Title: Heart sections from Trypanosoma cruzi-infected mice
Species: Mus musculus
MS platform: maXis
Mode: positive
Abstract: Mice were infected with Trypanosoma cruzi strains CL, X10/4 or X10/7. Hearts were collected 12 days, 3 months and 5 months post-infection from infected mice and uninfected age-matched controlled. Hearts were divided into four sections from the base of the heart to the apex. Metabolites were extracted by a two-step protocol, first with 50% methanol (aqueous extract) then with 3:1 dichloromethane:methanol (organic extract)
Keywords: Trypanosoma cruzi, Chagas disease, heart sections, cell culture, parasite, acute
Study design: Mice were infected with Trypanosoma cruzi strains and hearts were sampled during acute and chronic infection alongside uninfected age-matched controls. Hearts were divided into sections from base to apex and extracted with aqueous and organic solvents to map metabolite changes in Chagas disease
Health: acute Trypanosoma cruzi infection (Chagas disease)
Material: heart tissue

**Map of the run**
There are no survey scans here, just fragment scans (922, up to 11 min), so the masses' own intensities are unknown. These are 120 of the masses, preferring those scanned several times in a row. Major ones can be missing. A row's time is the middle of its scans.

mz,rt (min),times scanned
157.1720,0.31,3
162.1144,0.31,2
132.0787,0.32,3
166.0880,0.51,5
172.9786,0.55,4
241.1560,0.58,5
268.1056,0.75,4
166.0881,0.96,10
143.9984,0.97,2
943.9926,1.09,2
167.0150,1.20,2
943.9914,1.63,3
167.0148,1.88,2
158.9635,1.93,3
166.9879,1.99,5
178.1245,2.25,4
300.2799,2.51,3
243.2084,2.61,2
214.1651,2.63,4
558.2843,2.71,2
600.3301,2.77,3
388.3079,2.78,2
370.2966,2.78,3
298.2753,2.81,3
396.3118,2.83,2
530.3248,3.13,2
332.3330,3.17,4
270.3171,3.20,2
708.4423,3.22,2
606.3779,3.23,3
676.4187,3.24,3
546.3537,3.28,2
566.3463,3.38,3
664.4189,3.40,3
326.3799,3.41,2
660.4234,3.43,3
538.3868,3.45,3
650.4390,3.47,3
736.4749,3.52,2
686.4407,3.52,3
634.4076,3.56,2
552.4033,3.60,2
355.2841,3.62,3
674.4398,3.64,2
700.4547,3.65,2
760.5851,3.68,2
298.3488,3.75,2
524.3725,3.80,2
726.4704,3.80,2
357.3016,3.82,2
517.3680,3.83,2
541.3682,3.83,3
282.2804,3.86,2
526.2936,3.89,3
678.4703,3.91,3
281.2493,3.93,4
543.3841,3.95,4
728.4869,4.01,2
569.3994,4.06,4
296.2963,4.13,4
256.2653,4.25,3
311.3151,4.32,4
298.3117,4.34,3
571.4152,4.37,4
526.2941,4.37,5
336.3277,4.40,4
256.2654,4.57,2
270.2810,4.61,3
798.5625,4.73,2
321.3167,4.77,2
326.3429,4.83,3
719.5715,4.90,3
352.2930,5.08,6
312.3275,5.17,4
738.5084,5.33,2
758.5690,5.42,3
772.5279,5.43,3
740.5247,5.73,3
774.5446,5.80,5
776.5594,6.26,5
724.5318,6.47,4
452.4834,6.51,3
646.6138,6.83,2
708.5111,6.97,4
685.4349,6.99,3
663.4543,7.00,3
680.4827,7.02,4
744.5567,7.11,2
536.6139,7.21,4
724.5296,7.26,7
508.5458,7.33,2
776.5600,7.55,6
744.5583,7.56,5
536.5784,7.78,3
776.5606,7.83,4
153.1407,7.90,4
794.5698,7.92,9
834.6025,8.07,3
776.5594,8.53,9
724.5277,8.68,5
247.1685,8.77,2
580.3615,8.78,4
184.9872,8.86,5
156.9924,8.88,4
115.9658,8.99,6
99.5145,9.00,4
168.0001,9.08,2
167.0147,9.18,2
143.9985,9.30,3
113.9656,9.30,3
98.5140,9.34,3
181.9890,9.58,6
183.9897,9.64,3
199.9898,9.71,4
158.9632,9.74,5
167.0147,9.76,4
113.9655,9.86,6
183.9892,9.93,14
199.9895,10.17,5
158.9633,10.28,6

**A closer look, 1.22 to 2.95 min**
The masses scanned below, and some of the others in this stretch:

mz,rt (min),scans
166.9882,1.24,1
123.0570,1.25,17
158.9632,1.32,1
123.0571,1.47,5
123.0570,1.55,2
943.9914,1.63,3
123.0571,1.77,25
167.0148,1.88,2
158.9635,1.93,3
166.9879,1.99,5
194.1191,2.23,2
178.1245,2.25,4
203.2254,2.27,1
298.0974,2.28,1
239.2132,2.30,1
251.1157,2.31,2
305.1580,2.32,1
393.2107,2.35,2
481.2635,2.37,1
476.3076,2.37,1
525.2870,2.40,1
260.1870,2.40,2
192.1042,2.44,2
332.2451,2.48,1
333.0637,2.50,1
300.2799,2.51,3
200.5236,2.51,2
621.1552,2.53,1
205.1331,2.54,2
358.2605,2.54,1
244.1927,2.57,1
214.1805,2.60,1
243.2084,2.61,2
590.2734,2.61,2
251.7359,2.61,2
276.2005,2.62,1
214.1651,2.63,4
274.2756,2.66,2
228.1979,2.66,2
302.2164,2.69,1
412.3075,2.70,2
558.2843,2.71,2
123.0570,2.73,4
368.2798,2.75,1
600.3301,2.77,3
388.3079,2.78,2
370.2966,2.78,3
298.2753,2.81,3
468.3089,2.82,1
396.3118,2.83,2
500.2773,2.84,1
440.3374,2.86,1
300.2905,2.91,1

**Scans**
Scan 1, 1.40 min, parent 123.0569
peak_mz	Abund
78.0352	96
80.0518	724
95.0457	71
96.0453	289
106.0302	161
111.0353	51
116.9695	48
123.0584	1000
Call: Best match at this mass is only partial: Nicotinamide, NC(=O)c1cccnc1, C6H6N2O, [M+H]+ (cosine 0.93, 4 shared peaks). Tentative formulas, best first: C6H7N2O+ 0.75. Top candidate: [M+H]+ of C6H6N2O. Assuming C6H7N2O+: fragment formulas: 106.0302 C6H4NO+, 96.0453 C5H6NO+, 80.0518 C5H6N+, 78.0352 C5H4N+. Precursor loses NH3 to 106.0302, HNCO to 80.0518, CH3NO to 78.0352.

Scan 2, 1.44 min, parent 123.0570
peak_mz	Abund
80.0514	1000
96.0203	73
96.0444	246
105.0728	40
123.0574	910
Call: Likely Nicotinamide, NC(=O)c1cccnc1 or a close isomer (C6H6N2O, [M+H]+). Confidence 0.70.
Chance of each structure for C6H6N2O [M+H]+:
  Nicotinamide, NC(=O)c1cccnc1 0.49
  Isonicotinamide, NC(=O)c1ccncc1 0.15
  something else 0.36
Peak formulas, by exact mass:
  m/z 123.0574 C6H7N2O+ (precursor)
  m/z 96.0444 C5H6NO+ (HCN lost)
  m/z 80.0514 C5H6N+ (HNCO lost)

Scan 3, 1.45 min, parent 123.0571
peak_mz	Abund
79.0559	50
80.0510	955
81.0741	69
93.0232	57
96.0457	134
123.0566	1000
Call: [M+H]+ of C6H6N2O, probably Nicotinamide, NC(=O)c1cccnc1. This scan alone may not settle the call. Confidence 0.71.
Chance of each structure for C6H6N2O [M+H]+:
  Nicotinamide, NC(=O)c1cccnc1 0.71
  Isonicotinamide, NC(=O)c1ccncc1 0.03
  something else 0.26
Peak formulas, by exact mass:
  m/z 123.0566 C6H7N2O+ (precursor)
  m/z 96.0457 C5H6NO+ (HCN lost)
  m/z 80.0510 C5H6N+ (HNCO lost)

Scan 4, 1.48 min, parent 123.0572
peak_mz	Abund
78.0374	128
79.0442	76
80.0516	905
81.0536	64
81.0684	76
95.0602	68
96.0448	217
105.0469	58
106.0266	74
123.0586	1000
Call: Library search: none. No formula scored well. Precursor loses HNCO to 80.0516, CH3NO to 78.0374. Small ions: 80.0516 C5H6N+.

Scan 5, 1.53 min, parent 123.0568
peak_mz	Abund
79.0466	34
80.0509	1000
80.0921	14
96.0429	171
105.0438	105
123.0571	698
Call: Likely formula C6H6N2O ([M+H]+, ion C6H7N2O+). This scan alone may not settle the call. Confidence 0.75.
Chance of each structure for C6H6N2O [M+H]+:
  Nicotinamide, NC(=O)c1cccnc1 0.42
  Isonicotinamide, NC(=O)c1ccncc1 0.23
  something else 0.35
Peak formulas, by exact mass:
  m/z 123.0571 C6H7N2O+ (precursor)
  m/z 80.0509 C5H6N+ (HNCO lost)

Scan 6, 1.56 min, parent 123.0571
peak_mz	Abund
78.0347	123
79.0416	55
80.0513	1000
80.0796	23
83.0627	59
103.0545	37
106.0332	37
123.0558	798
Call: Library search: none. No formula scored well. Precursor loses HNCO to 80.0513. Small ions: 83.0627 C4H7N2+, 80.0513 C5H6N+.

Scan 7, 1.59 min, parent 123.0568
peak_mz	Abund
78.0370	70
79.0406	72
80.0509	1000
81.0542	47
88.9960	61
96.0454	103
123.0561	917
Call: [M+H]+ of C6H6N2O, probably Nicotinamide, NC(=O)c1cccnc1. Confidence 0.89.
Chance of each structure for C6H6N2O [M+H]+:
  Nicotinamide, NC(=O)c1cccnc1 0.89
  something else 0.11
Peak formulas, by exact mass:
  m/z 123.0561 C6H7N2O+ (precursor)
  m/z 96.0454 C5H6NO+ (HCN lost)
  m/z 80.0509 C5H6N+ (HNCO lost)

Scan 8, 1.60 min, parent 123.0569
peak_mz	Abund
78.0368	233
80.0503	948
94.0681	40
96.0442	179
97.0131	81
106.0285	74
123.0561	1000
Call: [M+H]+ of C6H6N2O, probably Nicotinamide, NC(=O)c1cccnc1. Confidence 0.82. Likely class: Pyridines and derivatives. This scan alone may not settle the call.
Chance of each structure for C6H6N2O [M+H]+:
  Nicotinamide, NC(=O)c1cccnc1 0.82
  something else 0.18
Peak formulas, by exact mass:
  m/z 123.0561 C6H7N2O+ (precursor)
  m/z 106.0285 C6H4NO+ (NH3 lost)
  m/z 96.0442 C5H6NO+ (HCN lost)
  m/z 80.0503 C5H6N+ (HNCO lost)

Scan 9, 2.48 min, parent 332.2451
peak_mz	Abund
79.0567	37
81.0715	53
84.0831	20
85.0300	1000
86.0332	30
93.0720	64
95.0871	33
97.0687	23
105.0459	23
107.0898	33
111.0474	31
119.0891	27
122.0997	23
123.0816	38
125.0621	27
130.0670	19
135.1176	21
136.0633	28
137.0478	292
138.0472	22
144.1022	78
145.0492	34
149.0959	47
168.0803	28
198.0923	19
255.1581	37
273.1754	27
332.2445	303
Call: acylcarnitine; CAR 10:0;O; C17H33NO5; [M+H]+.
Peak formulas, by exact mass:
  m/z 332.2445 C17H34NO5+ (precursor)
  m/z 144.1022 C7H14NO2+
  m/z 137.0478 C4H9O5+
  m/z 93.0720 C7H9+
  m/z 85.0300 C4H5O2+
  m/z 81.0715 C6H9+

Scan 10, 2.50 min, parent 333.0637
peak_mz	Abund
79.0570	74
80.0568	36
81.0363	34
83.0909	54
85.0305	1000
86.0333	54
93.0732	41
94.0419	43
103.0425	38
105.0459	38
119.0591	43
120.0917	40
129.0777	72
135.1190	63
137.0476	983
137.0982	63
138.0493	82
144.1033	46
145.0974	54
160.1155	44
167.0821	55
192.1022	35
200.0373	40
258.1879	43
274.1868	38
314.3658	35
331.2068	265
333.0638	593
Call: [M+Na]+ of C12H14N4O4S, probably Sulfadimethoxine, COc1cc(NS(=O)(=O)c2ccc(N)cc2)nc(OC)n1. Confidence 0.74. Likely class: Benzene and substituted derivatives. Another ion of the same compound would help confirm this.
Peak formulas, by exact mass:
  m/z 333.0638 C12H14N4NaO4S+ (precursor)
  m/z 160.1155 C11H14N+
  m/z 137.0982 C9H13O+
  m/z 137.0476 C5H5N4O+
  m/z 94.0419 C4H4N3+
  m/z 85.0305 C4H5O2+
  m/z 79.0570 C6H7+

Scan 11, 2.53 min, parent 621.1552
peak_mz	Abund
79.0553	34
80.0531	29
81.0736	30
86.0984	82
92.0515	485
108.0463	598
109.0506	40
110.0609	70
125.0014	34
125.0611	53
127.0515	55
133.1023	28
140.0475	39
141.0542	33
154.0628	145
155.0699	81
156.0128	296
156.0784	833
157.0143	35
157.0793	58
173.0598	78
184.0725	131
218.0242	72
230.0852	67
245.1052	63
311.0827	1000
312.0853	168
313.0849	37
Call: Appears at about the same time as scan 10, and the two masses fit one molecule, C12H14N4O4S, as [M+Na]+ there and [2M+H]+ here. That would make the ion C24H29N8O8S2+.
Peak formulas, by exact mass:
  m/z 156.0784 C6H10N3O2+
  m/z 156.0128 C6H6NO2S+
  m/z 154.0628 C6H8N3O2+
  m/z 127.0515 C5H7N2O2+
  m/z 125.0611 C7H9O2+
  m/z 110.0609 C6H8NO+
  m/z 108.0463 C6H6NO+
  m/z 92.0515 C6H6N+
  m/z 86.0984 C5H12N+

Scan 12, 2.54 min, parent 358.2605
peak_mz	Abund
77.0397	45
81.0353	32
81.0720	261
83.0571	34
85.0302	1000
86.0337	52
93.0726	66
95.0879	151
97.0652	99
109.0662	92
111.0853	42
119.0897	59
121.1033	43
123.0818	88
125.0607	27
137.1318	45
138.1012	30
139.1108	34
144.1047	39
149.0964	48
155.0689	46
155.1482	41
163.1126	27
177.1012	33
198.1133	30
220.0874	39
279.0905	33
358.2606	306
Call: CAR 12:1;O, C19H35NO5, [M+H]+; acylcarnitine by its class-specific fragments.
Peak formulas, by exact mass:
  m/z 358.2606 C19H36NO5+ (precursor)
  m/z 149.0964 C10H13O+
  m/z 123.0818 C8H11O+
  m/z 121.1033 C9H13+
  m/z 109.0662 C7H9O+
  m/z 97.0652 C6H9O+
  m/z 95.0879 C7H11+
  m/z 93.0726 C7H9+
  m/z 85.0302 C4H5O2+
  m/z 81.0720 C6H9+
  m/z 77.0397 C6H5+

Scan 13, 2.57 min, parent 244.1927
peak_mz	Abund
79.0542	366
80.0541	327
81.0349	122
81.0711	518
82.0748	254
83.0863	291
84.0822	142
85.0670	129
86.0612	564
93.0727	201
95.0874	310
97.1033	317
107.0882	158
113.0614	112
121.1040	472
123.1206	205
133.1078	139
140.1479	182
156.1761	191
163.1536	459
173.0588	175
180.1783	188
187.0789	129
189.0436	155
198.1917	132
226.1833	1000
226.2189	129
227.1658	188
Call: Composition C13H26NO3+; not identified further. Confidence 0.97.
Chance of each structure for C13H25NO3 [M+H]+:
  N-Undecanoylglycine, CCCCCCCCCCC(=O)NCC(=O)O 0.14
  something else 0.86
Peak formulas, by exact mass:
  m/z 227.1658 C13H23O3+ (NH3 lost)
  m/z 226.1833 C13H24NO2+ (H2O lost)
  m/z 180.1783 C12H22N+ (CH2O2 + H2O lost)
  m/z 156.1761 C10H22N+ (C3H4O3 lost)
  m/z 121.1040 C9H13+
  m/z 113.0614 C6H9O2+
  m/z 107.0882 C8H11+
  m/z 97.1033 C7H13+
  m/z 95.0874 C7H11+
  m/z 93.0727 C7H9+
  m/z 86.0612 C4H8NO+
  m/z 85.0670 C5H9O+
  m/z 84.0822 C5H10N+
  m/z 83.0863 C6H11+
  m/z 81.0711 C6H9+
  m/z 81.0349 C5H5O+
  m/z 79.0542 C6H7+

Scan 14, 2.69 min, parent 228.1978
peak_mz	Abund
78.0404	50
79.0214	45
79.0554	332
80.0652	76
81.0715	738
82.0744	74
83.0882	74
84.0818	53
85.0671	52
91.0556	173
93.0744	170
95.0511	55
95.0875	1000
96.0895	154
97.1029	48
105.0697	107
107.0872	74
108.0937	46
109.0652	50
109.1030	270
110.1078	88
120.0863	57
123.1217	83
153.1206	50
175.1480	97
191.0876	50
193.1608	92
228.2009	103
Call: Composition C13H26NO2+; not identified further. Confidence 0.98.
Peak formulas, by exact mass:
  m/z 228.2009 C13H26NO2+ (precursor)
  m/z 193.1608 C13H21O+ (H2O + NH3 lost)
  m/z 109.1030 C8H13+
  m/z 109.0652 C7H9O+
  m/z 107.0872 C8H11+
  m/z 105.0697 C8H9+
  m/z 97.1029 C7H13+
  m/z 95.0875 C7H11+
  m/z 95.0511 C6H7O+
  m/z 91.0556 C7H7+
  m/z 85.0671 C5H9O+
  m/z 84.0818 C5H10N+
  m/z 83.0882 C6H11+
  m/z 81.0715 C6H9+
  m/z 79.0554 C6H7+

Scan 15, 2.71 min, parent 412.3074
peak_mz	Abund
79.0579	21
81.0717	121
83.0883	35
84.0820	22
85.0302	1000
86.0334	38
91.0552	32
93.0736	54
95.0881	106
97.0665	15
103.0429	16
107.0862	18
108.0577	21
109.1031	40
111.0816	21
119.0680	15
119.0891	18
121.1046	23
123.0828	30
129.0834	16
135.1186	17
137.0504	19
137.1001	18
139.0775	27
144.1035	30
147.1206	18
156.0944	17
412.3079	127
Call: Lipid: CAR 16:2;O (C23H41NO5, [M+H]+).
Peak formulas, by exact mass:
  m/z 412.3079 C23H42NO5+ (precursor)
  m/z 109.1031 C8H13+
  m/z 95.0881 C7H11+
  m/z 85.0302 C4H5O2+
  m/z 81.0717 C6H9+

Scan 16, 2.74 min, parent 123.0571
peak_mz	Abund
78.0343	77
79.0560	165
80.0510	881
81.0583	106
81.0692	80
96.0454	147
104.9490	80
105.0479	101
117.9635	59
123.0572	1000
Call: [M+H]+ of C6H6N2O. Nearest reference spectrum Nicotinamide, c1ncccc1C(N)=O; the fit is partial, so an isomer is as likely. The spectrum does not separate it from Isonicotinamide (NC(=O)c1ccncc1).
Peak formulas, by exact mass:
  m/z 123.0572 C6H7N2O+ (precursor)
  m/z 96.0454 C5H6NO+ (HCN lost)
  m/z 80.0510 C5H6N+ (HNCO lost)
  m/z 78.0343 C5H4N+ (CH3NO lost)

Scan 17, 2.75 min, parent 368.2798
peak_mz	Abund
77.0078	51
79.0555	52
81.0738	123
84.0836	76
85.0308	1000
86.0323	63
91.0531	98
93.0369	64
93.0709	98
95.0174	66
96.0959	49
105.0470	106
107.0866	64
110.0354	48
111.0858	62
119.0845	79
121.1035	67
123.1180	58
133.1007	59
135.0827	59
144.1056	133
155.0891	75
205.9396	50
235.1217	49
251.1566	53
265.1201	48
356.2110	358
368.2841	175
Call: Composition C21H38NO4+; not identified further. Confidence 0.96.
Peak formulas, by exact mass:
  m/z 368.2841 C21H38NO4+ (precursor)
  m/z 155.0891 C12H11+
  m/z 135.0827 C9H11O+
  m/z 123.1180 C9H15+
  m/z 121.1035 C9H13+
  m/z 107.0866 C8H11+
  m/z 93.0709 C7H9+
  m/z 85.0308 C4H5O2+
  m/z 84.0836 C5H10N+
  m/z 79.0555 C6H7+

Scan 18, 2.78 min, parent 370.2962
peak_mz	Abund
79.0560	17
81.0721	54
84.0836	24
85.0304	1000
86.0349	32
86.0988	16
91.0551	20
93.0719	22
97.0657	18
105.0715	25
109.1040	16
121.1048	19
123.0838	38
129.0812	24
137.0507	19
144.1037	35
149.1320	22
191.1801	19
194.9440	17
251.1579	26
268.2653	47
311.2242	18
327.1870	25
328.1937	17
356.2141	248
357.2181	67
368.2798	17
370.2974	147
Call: [M+H]+ of CAR 14:1, C21H39NO4 (rule-based lipid annotation).
Peak formulas, by exact mass:
  m/z 370.2974 C21H40NO4+ (precursor)
  m/z 268.2653 C17H34NO+
  m/z 85.0304 C4H5O2+
  m/z 81.0721 C6H9+

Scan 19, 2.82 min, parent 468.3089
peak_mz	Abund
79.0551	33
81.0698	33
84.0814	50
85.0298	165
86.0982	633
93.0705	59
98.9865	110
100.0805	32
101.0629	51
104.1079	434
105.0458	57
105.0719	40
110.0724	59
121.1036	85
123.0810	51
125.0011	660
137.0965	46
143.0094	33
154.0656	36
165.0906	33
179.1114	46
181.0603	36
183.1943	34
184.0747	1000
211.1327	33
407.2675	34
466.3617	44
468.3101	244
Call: Fragments are those of a lysophosphatidylcholine. Mass fits LPC 14:0, C22H46NO7P, as [M+H]+.
Peak formulas, by exact mass:
  m/z 468.3101 C22H47NO7P+ (precursor)
  m/z 184.0747 C5H15NO4P+
  m/z 137.0965 C9H13O+
  m/z 123.0810 C8H11O+
  m/z 121.1036 C9H13+
  m/z 105.0719 C8H9+
  m/z 104.1079 C5H14NO+
  m/z 98.9865 H4O4P+
  m/z 93.0705 C7H9+
  m/z 86.0982 C5H12N+
  m/z 85.0298 C4H5O2+
  m/z 84.0814 C5H10N+

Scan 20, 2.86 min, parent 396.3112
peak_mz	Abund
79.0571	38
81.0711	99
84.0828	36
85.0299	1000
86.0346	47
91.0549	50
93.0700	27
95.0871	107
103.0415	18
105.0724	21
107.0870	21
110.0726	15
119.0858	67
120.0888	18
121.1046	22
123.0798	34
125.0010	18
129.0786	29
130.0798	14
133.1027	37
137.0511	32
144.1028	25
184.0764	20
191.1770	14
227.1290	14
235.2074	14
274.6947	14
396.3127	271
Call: Composition C23H42NO4+; not identified further. Confidence 1.00.
Peak formulas, by exact mass:
  m/z 396.3127 C23H42NO4+ (precursor)
  m/z 119.0858 C9H11+
  m/z 95.0871 C7H11+
  m/z 91.0549 C7H7+
  m/z 85.0299 C4H5O2+
  m/z 81.0711 C6H9+

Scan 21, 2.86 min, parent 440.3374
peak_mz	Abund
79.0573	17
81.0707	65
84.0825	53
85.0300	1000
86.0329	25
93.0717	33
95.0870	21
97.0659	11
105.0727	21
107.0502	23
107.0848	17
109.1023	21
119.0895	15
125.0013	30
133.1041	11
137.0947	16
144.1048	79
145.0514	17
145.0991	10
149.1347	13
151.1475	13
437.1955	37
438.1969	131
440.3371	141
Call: Lipid: CAR 18:2;O (C25H45NO5, [M+H]+).
Peak formulas, by exact mass:
  m/z 440.3371 C25H46NO5+ (precursor)
  m/z 144.1048 C7H14NO2+
  m/z 85.0300 C4H5O2+
  m/z 84.0825 C5H10N+
  m/z 81.0707 C6H9+

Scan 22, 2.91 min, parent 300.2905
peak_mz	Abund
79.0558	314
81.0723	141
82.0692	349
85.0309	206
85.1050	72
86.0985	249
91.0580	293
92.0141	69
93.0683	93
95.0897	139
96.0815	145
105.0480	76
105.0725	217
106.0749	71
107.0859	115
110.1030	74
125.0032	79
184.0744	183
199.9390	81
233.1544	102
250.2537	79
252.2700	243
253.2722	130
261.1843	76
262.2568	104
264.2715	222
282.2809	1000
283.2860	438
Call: Composition C18H38NO2+; not identified further. Confidence 1.00.
Peak formulas, by exact mass:
  m/z 282.2809 C18H36NO+ (H2O lost)
  m/z 264.2715 C18H34N+ (2 H2O lost)
  m/z 252.2700 C17H34N+ (CH4O2 lost)
  m/z 250.2537 C17H32N+
  m/z 107.0859 C8H11+
  m/z 105.0725 C8H9+
  m/z 96.0815 C6H10N+
  m/z 86.0985 C5H12N+
  m/z 85.0309 C4H5O2+
  m/z 81.0723 C6H9+
  m/z 79.0558 C6H7+

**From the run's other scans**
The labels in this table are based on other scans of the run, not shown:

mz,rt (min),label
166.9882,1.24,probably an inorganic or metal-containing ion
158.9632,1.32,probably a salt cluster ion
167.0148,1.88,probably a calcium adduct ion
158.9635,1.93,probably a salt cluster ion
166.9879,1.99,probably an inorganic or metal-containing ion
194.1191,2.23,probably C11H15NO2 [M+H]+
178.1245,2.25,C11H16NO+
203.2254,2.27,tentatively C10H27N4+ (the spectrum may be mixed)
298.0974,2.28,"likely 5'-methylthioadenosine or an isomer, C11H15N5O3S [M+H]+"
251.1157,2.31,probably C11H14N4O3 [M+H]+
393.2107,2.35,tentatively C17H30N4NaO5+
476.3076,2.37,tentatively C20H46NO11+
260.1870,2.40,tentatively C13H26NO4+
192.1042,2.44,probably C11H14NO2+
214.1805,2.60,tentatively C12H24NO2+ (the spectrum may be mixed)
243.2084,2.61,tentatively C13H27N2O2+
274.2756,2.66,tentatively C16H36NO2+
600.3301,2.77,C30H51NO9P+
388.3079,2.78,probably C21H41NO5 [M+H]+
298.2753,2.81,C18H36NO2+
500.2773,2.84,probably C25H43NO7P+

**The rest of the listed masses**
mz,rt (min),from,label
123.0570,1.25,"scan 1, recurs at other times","unlabelled (perhaps background, or a peak's tail)"
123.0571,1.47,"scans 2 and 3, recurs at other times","likely Nicotinamide or an isomer, C6H6N2O [M+H]+ (perhaps background, or a peak's tail)"
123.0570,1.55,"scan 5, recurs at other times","probably C6H6N2O [M+H]+ (perhaps background, or a peak's tail)"
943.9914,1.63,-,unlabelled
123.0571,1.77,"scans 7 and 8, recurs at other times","likely Nicotinamide, C6H6N2O [M+H]+ (perhaps background, or a peak's tail)"
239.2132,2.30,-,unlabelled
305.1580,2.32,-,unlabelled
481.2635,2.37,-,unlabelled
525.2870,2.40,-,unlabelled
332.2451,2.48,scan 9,"CAR 10:0;O, C17H33NO5 [M+H]+"
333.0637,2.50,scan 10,"likely Sulfadimethoxine, C12H14N4O4S [M+Na]+, often an added standard"
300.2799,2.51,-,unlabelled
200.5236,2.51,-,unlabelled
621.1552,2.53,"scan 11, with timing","probably [2M+H]+ of the molecule that gives 333.0637 (likely Sulfadimethoxine), often an added standard"
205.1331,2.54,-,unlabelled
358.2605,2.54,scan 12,"CAR 12:1;O, C19H35NO5 [M+H]+"
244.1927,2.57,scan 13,C13H26NO3+
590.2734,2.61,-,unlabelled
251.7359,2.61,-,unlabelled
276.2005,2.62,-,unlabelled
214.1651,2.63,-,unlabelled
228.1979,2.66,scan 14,C13H26NO2+
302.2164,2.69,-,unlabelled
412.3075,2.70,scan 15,"CAR 16:2;O, C23H41NO5 [M+H]+"
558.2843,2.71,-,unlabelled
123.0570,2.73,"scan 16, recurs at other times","tentatively Nicotinamide or an isomer, C6H6N2O [M+H]+ (perhaps background, or a peak's tail)"
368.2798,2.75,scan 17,C21H38NO4+
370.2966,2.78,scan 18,"CAR 14:1, C21H39NO4 [M+H]+"
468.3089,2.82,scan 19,"LPC 14:0, C22H46NO7P [M+H]+"
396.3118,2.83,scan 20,C23H42NO4+
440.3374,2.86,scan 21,"CAR 18:2;O, C25H45NO5 [M+H]+"
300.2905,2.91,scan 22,C18H38NO2+

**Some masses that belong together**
- At 2.50 min, 2 masses probably come from one molecule, likely Sulfadimethoxine (C12H14N4O4S), often an added standard: 333.0637 [M+Na]+ and 621.1552 [2M+H]+.